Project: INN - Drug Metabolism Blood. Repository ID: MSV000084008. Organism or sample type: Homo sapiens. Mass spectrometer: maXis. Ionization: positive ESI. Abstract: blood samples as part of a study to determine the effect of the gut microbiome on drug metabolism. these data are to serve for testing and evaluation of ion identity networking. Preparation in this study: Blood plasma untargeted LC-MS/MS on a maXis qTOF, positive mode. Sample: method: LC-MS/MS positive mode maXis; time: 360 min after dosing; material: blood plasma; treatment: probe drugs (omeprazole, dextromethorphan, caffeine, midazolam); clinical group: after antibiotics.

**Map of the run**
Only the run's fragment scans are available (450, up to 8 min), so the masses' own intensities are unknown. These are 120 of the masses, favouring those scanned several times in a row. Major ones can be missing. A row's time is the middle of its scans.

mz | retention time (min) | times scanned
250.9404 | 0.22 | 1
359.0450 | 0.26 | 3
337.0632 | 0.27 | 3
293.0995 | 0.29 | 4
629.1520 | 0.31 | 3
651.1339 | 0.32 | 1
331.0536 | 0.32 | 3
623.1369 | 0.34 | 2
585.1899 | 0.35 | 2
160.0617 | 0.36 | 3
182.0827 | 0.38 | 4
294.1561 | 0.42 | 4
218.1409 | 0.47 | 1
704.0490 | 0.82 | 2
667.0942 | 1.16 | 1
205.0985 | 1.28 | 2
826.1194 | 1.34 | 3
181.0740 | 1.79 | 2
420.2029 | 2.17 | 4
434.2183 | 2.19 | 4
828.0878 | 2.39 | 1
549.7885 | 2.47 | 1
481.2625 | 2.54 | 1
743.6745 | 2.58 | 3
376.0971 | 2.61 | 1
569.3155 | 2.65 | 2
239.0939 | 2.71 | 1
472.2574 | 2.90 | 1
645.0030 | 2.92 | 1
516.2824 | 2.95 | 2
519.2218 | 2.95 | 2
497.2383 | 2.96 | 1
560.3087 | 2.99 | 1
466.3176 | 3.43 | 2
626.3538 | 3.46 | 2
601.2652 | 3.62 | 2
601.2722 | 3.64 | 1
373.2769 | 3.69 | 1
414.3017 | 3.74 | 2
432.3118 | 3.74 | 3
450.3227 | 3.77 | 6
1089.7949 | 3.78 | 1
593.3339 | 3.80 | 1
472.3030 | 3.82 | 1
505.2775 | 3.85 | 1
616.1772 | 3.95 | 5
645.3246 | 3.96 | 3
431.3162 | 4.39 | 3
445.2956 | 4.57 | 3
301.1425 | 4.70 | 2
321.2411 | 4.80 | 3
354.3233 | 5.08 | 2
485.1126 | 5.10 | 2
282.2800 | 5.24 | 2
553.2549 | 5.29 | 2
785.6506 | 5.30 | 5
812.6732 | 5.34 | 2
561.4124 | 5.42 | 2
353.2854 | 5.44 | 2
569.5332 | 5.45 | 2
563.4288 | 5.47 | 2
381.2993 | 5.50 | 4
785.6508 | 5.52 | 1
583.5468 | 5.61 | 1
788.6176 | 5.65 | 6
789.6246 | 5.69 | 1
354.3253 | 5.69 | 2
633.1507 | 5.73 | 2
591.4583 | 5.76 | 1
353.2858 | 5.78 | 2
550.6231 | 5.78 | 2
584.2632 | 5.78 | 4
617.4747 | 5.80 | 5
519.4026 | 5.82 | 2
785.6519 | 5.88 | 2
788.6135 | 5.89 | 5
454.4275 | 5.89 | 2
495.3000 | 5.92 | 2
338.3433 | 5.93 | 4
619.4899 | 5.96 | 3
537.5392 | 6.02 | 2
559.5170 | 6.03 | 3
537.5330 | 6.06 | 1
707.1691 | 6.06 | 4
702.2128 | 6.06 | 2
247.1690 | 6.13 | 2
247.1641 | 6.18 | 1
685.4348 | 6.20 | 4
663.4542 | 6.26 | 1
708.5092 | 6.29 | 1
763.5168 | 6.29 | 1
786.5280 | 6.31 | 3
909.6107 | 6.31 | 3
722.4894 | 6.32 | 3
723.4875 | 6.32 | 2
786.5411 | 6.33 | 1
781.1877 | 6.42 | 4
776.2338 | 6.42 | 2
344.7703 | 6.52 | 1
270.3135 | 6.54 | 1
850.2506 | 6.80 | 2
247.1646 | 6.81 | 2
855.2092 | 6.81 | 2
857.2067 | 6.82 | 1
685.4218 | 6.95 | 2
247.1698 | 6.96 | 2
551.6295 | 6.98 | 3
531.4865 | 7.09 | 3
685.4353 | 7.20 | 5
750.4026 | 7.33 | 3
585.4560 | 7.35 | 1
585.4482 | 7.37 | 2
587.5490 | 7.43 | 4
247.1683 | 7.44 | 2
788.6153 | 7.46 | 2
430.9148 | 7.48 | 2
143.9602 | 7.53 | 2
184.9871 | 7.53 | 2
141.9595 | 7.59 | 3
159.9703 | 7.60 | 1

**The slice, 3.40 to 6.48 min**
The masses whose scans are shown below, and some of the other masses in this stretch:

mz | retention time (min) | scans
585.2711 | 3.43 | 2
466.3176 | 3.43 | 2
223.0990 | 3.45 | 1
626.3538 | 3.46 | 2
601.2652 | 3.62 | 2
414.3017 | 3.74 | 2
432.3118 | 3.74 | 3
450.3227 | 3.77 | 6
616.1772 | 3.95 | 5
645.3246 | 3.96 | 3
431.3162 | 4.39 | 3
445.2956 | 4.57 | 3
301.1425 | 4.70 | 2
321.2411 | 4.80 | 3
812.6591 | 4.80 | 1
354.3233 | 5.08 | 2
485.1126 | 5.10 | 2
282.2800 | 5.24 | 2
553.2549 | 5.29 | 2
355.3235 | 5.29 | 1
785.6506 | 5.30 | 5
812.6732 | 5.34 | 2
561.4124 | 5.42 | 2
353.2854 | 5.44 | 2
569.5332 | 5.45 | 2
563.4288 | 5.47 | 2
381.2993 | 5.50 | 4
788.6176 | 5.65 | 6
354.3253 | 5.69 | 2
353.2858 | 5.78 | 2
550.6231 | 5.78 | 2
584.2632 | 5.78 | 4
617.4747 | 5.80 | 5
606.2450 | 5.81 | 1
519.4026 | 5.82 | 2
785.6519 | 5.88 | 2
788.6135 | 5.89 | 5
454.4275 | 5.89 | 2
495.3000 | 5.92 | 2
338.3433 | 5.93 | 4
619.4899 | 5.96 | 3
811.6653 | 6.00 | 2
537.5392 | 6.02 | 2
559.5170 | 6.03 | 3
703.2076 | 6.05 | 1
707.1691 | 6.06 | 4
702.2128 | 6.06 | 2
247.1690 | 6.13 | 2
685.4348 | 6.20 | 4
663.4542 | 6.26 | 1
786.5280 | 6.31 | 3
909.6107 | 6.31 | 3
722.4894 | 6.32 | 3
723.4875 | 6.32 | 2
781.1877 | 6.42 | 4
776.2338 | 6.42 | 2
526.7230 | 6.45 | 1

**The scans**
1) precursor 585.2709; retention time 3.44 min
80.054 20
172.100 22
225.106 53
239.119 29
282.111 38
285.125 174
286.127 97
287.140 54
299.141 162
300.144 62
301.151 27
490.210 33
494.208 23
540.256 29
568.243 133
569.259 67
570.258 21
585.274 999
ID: Best ion formula, uncertain: C33H37N4O6+. Estimated probability 0.66.
Peaks:
- 585.274: precursor
- 568.243: C33H34N3O6+ (loss of NH3)
- 540.256: C32H34N3O5+ (loss of CH3NO)
- 494.208: C30H28N3O4+ (loss of C3H9NO2)
- 490.210: C31H28N3O3+
- 301.151: C12H21N4O5+
- 299.141: C17H19N2O3+
- 287.140: C16H19N2O3+
- 285.125: C16H17N2O3+
- 282.111: C12H16N3O5+
- 239.119: C15H15N2O+
- 172.100: C8H14NO3+

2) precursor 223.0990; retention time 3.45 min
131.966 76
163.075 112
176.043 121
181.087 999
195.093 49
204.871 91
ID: Best ion formula, uncertain: C12H15O4+. Estimated probability 0.65.
Peaks:
- 181.087: C10H13O3+ (loss of C2H2O)
- 163.075: C10H11O2+ (loss of C2H4O2)

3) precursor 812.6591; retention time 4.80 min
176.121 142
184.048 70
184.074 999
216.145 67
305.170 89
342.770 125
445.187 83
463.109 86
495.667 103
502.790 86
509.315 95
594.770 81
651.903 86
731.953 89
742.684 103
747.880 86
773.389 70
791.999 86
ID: Best ion formula, uncertain: C47H91NO7P+. Estimated probability 0.56.
Peaks:
- 184.074: C5H15NO4P+

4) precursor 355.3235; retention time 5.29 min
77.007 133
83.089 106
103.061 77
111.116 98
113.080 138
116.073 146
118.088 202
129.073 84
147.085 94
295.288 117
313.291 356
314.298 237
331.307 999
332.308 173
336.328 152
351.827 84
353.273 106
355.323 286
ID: Fragments with one fitting formula: 118.088 C5H12NO2+, 116.073 C5H10NO2+, 111.116 C8H15+. No formula scored well. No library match.

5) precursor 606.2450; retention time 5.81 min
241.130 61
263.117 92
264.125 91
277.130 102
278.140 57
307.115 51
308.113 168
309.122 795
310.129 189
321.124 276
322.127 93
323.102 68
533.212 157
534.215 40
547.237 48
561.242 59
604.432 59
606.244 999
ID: Tentative formulas, best first: C26H40NO15+, score 0.28. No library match.

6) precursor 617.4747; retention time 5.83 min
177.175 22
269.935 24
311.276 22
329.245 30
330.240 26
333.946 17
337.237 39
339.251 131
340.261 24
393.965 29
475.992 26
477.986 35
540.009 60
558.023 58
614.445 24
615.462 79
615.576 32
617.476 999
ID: Best ion formula, uncertain: C36H66NaO6+. This scan alone may not settle the call.

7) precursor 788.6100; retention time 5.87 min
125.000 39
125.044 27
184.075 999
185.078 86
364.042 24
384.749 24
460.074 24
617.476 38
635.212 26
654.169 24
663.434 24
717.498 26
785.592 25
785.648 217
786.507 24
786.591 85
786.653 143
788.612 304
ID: Ion formula C44H85NO8P+; adduct and structure open. What was isolated is the M+2 isotope of that ion. Estimated probability 0.91.

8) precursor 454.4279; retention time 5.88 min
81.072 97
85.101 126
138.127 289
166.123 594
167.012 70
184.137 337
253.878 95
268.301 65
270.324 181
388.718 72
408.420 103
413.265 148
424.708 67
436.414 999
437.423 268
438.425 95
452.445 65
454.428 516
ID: Best ion formula, uncertain: C28H56NO3+. Estimated probability 0.80.
Peaks:
- 454.428: precursor
- 436.414: C28H54NO2+ (loss of H2O)
- 408.420: C27H54NO+ (loss of CH2O2)
- 268.301: C18H38N+
- 166.123: C10H16NO+
- 138.127: C9H16N+
- 85.101: C6H13+
- 81.072: C6H9+

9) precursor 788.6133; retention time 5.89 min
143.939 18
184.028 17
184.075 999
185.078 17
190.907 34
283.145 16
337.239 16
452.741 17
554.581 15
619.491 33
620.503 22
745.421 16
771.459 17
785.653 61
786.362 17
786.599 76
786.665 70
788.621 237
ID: Likely the lipid PC 36:1 (C44H86NO8P, [M+H]+). Estimated probability 0.76.
Peaks:
- 788.621: precursor
- 184.075: C5H15NO4P+

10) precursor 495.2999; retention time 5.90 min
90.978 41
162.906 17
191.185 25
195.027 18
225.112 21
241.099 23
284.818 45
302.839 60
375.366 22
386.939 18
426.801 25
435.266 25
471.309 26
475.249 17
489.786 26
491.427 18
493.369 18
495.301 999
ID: Ion formula C29H45NaO3P+; adduct and structure open. Another ion of the same compound would help confirm this.

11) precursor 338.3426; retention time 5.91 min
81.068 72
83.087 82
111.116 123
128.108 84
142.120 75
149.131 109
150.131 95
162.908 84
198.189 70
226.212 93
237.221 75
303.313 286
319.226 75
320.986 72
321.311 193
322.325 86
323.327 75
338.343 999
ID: Best ion formula, uncertain: C22H44NO+.

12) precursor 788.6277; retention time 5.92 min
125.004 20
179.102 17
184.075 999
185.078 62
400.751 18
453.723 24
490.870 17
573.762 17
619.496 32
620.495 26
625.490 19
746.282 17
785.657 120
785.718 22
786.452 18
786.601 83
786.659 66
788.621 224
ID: Ion C44H87NO8P+, likely [M+H]+ of C44H86NO8P; structure open. Estimated probability 0.83. Class: Glycerophospholipids. This scan alone may not settle the call.

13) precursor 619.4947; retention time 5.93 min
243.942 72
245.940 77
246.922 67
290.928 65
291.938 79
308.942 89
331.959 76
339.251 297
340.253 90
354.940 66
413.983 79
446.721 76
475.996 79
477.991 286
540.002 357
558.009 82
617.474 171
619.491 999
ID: Best ion formula, uncertain: C36H68NaO6+. Another ion of the same compound would help confirm this.

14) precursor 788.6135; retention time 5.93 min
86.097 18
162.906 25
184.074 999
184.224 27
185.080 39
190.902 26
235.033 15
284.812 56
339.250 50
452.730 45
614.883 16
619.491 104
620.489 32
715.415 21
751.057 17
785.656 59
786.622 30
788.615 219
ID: Ion C44H87NO8P+, likely [M+H]+ of C44H86NO8P; structure open. Estimated probability 0.74. Class: Glycerophospholipids.
Peaks:
- 788.615: precursor
- 184.074: C5H15NO4P+

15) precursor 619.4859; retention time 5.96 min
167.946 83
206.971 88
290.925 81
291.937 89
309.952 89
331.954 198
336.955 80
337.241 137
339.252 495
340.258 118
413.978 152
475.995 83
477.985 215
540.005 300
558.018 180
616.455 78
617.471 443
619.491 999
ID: Best ion formula, uncertain: C36H66NaO6+. What was isolated is the M+2 isotope of that ion.

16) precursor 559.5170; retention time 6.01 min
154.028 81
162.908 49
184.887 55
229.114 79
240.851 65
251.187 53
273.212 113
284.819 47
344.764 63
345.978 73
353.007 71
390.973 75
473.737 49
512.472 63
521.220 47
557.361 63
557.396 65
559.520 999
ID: Best ion formula, uncertain: C34H68N2NaO2+. Another ion of the same compound would help confirm this.

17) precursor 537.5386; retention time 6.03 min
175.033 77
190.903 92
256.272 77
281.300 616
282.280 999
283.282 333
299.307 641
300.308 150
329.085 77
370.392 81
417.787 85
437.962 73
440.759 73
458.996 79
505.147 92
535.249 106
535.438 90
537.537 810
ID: Best ion formula, uncertain: C34H69N2O2+. Estimated probability 0.58.
Ranked candidates for C34H68N2O2 [M+H]+:
- N-[2-(hexadecanoylamino)ethyl]hexadecanamide, CCCCCCCCCCCCCCCC(=O)NCCNC(=O)CCCCCCCCCCCCCCC: 39%
- 2-hexyl-N-[2-(2-hexyldecanoylamino)ethyl]decanamide, CCCCCCCCC(CCCCCC)C(=O)NCCNC(=O)C(CCCCCC)CCCCCCCC: 6%
- not listed: 55%
Peaks:
- 537.537: precursor
- 299.307: C18H39N2O+
- 282.280: C18H36NO+
- 281.300: C18H37N2+

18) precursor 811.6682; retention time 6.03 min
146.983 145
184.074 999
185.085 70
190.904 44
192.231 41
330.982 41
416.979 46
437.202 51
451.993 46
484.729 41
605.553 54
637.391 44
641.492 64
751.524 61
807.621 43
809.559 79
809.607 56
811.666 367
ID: Best ion formula, uncertain: C47H92N2O6P+. Estimated probability 0.68.
Peaks:
- 811.666: precursor
- 641.492: C37H70O6P+
- 184.074: C5H15NO4P+
- 146.983: C4H4O4P+

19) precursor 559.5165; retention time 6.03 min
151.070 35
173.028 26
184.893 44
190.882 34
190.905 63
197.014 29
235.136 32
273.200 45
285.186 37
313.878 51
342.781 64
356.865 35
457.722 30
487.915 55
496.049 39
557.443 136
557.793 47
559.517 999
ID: Best ion formula, uncertain: C34H68N2NaO2+. Another ion of the same compound would help confirm this.

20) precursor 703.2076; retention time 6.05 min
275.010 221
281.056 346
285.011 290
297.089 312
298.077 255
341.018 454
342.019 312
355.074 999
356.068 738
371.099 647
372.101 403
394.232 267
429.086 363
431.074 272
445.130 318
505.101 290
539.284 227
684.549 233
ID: Tentative formulas, best first: C28H40NaO19+, score 0.08. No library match.

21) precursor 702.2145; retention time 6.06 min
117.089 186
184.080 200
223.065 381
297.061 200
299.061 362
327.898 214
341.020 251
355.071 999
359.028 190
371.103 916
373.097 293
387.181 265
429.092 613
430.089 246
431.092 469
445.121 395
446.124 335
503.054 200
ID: Reads as siloxane background ion. This scan alone may not settle the call. Estimated probability 0.93.

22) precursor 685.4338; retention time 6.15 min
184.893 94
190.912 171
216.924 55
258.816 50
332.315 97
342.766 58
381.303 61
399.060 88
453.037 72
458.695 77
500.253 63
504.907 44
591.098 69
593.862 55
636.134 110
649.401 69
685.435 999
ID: Best ion formula, uncertain: C42H63NaO4P+. Another ion of the same compound would help confirm this.

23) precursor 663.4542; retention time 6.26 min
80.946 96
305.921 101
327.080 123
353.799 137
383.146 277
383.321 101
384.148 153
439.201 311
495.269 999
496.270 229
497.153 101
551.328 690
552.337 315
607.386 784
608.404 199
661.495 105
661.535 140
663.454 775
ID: Tentatively Tris(2,4-di-tert-butylphenyl)phosphate, CC(C)(C)c1ccc(OP(=O)(Oc2ccc(C(C)(C)C)cc2C(C)(C)C)Oc2ccc(C(C)(C)C)cc2C(C)(C)C)c(C(C)(C)C)c1 (C42H63O4P, [M+H]+). Estimated probability 0.51. Class: Organic phosphoric acids and derivatives.
Ranked candidates for C42H63O4P [M+H]+:
- Tris(2,4-di-tert-butylphenyl)phosphate, CC(C)(C)c1ccc(OP(=O)(Oc2ccc(C(C)(C)C)cc2C(C)(C)C)Oc2ccc(C(C)(C)C)cc2C(C)(C)C)c(C(C)(C)C)c1: 51%
- tris(2,6-ditert-butylphenyl) phosphate, CC(C)(C)c1cccc(C(C)(C)C)c1OP(=O)(Oc1c(C(C)(C)C)cccc1C(C)(C)C)Oc1c(C(C)(C)C)cccc1C(C)(C)C: 5%
- not listed: 44%
Peaks:
- 663.454: precursor
- 551.328: C34H48O4P+
- 495.269: C30H40O4P+
- 383.146: C22H24O4P+

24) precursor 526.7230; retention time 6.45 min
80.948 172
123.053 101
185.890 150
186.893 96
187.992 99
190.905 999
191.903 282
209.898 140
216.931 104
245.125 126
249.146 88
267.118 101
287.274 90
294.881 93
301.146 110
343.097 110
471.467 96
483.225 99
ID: Reads as inorganic or metal-containing ion. This scan alone may not settle the call. Estimated probability 0.57.

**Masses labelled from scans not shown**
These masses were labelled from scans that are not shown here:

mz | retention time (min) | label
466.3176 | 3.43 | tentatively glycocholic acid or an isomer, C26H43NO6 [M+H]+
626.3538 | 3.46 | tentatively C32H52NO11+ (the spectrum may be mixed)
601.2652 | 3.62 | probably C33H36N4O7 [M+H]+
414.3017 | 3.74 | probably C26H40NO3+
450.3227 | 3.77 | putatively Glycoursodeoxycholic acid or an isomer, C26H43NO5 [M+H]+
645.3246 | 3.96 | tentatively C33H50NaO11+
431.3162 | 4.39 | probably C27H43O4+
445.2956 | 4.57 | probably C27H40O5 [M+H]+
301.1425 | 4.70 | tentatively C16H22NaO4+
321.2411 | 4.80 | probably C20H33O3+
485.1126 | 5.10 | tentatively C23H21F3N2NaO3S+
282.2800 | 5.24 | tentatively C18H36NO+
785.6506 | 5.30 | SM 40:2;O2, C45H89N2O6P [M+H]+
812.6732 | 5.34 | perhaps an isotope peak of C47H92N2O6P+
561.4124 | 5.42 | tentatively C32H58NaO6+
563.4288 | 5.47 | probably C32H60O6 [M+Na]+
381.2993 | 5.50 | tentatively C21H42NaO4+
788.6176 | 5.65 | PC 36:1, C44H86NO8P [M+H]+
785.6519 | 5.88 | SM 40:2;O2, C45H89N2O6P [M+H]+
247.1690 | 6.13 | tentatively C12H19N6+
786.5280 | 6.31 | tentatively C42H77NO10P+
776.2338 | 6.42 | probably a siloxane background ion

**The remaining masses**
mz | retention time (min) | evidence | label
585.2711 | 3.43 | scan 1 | tentatively C33H37N4O6+
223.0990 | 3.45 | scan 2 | tentatively C12H15O4+
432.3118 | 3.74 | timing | probably [M+H-H2O]+ of the molecule that gives 450.3227 (putatively Glycoursodeoxycholic acid or an isomer)
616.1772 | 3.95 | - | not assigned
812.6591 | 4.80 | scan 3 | tentatively C47H91NO7P+
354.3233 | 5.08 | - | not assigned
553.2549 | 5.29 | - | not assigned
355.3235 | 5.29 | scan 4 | not assigned
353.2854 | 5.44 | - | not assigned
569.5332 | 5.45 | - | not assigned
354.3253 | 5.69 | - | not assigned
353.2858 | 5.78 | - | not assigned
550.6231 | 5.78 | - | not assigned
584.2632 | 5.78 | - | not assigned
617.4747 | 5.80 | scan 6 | tentatively C36H66NaO6+
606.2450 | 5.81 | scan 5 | not assigned
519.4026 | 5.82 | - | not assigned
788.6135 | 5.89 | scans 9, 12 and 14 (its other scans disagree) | likely PC 36:1, C44H86NO8P [M+H]+
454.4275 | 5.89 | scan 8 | tentatively C28H56NO3+
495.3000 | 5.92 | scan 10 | probably C29H45NaO3P+
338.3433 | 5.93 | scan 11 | tentatively C22H44NO+
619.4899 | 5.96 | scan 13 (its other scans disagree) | tentatively C36H68NaO6+
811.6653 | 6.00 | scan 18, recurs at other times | tentatively C47H92N2O6P+ (perhaps background, or a peak's tail)
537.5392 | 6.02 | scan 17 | tentatively C34H69N2O2+
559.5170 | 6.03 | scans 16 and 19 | tentatively C34H68N2NaO2+
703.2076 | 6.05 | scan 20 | not assigned
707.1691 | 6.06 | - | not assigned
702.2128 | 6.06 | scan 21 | probably a siloxane background ion
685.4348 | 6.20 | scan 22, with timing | probably [M+Na]+ of the molecule that gives 663.4542 (tentatively Tris(2,4-di-tert-butylphenyl)phosphate), usually a lab contaminant
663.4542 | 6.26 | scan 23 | tentatively Tris(2,4-di-tert-butylphenyl)phosphate, C42H63O4P [M+H]+, usually a lab contaminant
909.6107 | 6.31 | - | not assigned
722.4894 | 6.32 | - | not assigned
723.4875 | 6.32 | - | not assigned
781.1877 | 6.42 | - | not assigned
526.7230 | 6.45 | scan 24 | probably an inorganic or metal-containing ion

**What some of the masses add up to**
- At 3.77 min, 2 masses probably come from one molecule, putatively Glycoursodeoxycholic acid or an isomer (C26H43NO5): 450.3227 [M+H]+ and 432.3118 [M+H-H2O]+.
- At 6.26 min, 2 masses probably come from one molecule, tentatively Tris(2,4-di-tert-butylphenyl)phosphate (C42H63O4P), usually a lab contaminant: 663.4542 [M+H]+ and 685.4348 [M+Na]+.